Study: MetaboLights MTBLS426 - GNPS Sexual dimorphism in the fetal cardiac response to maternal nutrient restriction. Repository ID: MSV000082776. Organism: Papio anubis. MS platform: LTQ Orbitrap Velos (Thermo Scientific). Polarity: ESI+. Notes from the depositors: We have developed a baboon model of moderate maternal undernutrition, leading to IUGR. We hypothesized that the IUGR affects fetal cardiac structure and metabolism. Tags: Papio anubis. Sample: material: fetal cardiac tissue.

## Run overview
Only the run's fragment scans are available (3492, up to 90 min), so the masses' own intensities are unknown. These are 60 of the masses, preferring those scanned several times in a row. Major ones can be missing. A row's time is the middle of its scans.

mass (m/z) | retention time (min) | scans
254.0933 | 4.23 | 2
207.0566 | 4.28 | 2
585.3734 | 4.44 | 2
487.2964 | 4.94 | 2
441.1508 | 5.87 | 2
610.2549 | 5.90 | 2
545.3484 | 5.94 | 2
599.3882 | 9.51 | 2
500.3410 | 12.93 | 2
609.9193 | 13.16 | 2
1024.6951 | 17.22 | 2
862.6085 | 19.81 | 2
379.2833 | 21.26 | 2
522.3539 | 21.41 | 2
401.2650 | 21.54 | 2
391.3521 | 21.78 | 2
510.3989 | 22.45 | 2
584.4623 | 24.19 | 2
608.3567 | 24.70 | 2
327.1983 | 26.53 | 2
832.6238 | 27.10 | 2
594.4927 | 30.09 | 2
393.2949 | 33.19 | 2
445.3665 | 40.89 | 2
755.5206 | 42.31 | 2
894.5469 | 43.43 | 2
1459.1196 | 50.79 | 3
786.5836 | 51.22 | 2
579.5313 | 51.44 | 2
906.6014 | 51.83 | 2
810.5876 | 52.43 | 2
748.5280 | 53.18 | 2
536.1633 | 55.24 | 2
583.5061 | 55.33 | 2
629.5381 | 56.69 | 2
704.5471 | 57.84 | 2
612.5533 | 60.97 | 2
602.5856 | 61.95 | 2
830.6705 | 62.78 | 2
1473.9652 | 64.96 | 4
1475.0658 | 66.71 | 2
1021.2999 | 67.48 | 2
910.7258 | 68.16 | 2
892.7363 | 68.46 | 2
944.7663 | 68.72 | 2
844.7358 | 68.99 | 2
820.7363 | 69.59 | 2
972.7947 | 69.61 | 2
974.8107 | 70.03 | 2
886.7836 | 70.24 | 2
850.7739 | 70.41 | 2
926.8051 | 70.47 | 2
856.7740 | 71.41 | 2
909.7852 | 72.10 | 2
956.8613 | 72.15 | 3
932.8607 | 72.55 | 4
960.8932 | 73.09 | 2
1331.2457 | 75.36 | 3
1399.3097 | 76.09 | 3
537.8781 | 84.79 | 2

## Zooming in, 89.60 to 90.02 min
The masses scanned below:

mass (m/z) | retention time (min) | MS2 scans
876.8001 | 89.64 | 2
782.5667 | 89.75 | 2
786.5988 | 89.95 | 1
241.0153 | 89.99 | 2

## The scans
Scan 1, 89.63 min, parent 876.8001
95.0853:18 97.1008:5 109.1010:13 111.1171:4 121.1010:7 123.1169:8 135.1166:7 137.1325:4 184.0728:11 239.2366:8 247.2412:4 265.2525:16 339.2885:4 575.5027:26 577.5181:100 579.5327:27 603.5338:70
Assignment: Level 3: TG 52:2 | C55H102O6 | [M+NH4]+.
Annotated peaks: 95.0853 C7H11+ | 97.1008 C7H13+ | 109.1010 C8H13+ | 111.1171 C8H15+ | 121.1010 C9H13+ | 123.1169 C9H15+ | 135.1166 C10H15+ | 137.1325 C10H17+ | 239.2366 C16H31O+ | 247.2412 C18H31+ | 265.2525 C18H33O+ | 339.2885 C21H39O3+ | 575.5027 C37H67O4+ | 577.5181 C37H69O4+ | 579.5327 C37H71O4+ | 603.5338 C39H71O4+

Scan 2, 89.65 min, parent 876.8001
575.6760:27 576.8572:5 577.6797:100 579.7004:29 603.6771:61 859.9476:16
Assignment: Tentative composition C55H106NO6+. This scan alone may not settle the call.

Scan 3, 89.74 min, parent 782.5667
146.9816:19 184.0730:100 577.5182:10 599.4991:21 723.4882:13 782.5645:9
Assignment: The ion is C42H82NNaO8P+. (p = 0.97). Class: Glycerophospholipids.
Annotated peaks: 146.9816 C2H5NaO4P+ | 723.4882 C39H73NaO8P+ (loss of C3H9N) | 782.5645 C42H82NNaO8P+ precursor

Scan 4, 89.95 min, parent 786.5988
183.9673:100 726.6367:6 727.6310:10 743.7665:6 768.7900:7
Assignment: Tentative composition C44H85NO8P+. Some main peaks are unassigned, so the spectrum may be mixed.

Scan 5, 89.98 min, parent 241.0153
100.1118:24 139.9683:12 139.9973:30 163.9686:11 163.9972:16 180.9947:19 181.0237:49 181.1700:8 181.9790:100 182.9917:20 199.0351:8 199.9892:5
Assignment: Reads as calcium adduct ion (CaC4H13N2O5S+). (p = 0.69)

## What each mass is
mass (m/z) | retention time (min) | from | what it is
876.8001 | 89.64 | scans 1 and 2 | TG 52:2, C55H102O6 [M+NH4]+
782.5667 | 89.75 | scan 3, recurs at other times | C42H82NNaO8P+ (perhaps background, or a peak's tail)
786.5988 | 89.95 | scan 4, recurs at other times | tentatively C44H85NO8P+ (the spectrum may be mixed) (perhaps background, or a peak's tail)
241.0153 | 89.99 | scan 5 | probably a calcium adduct ion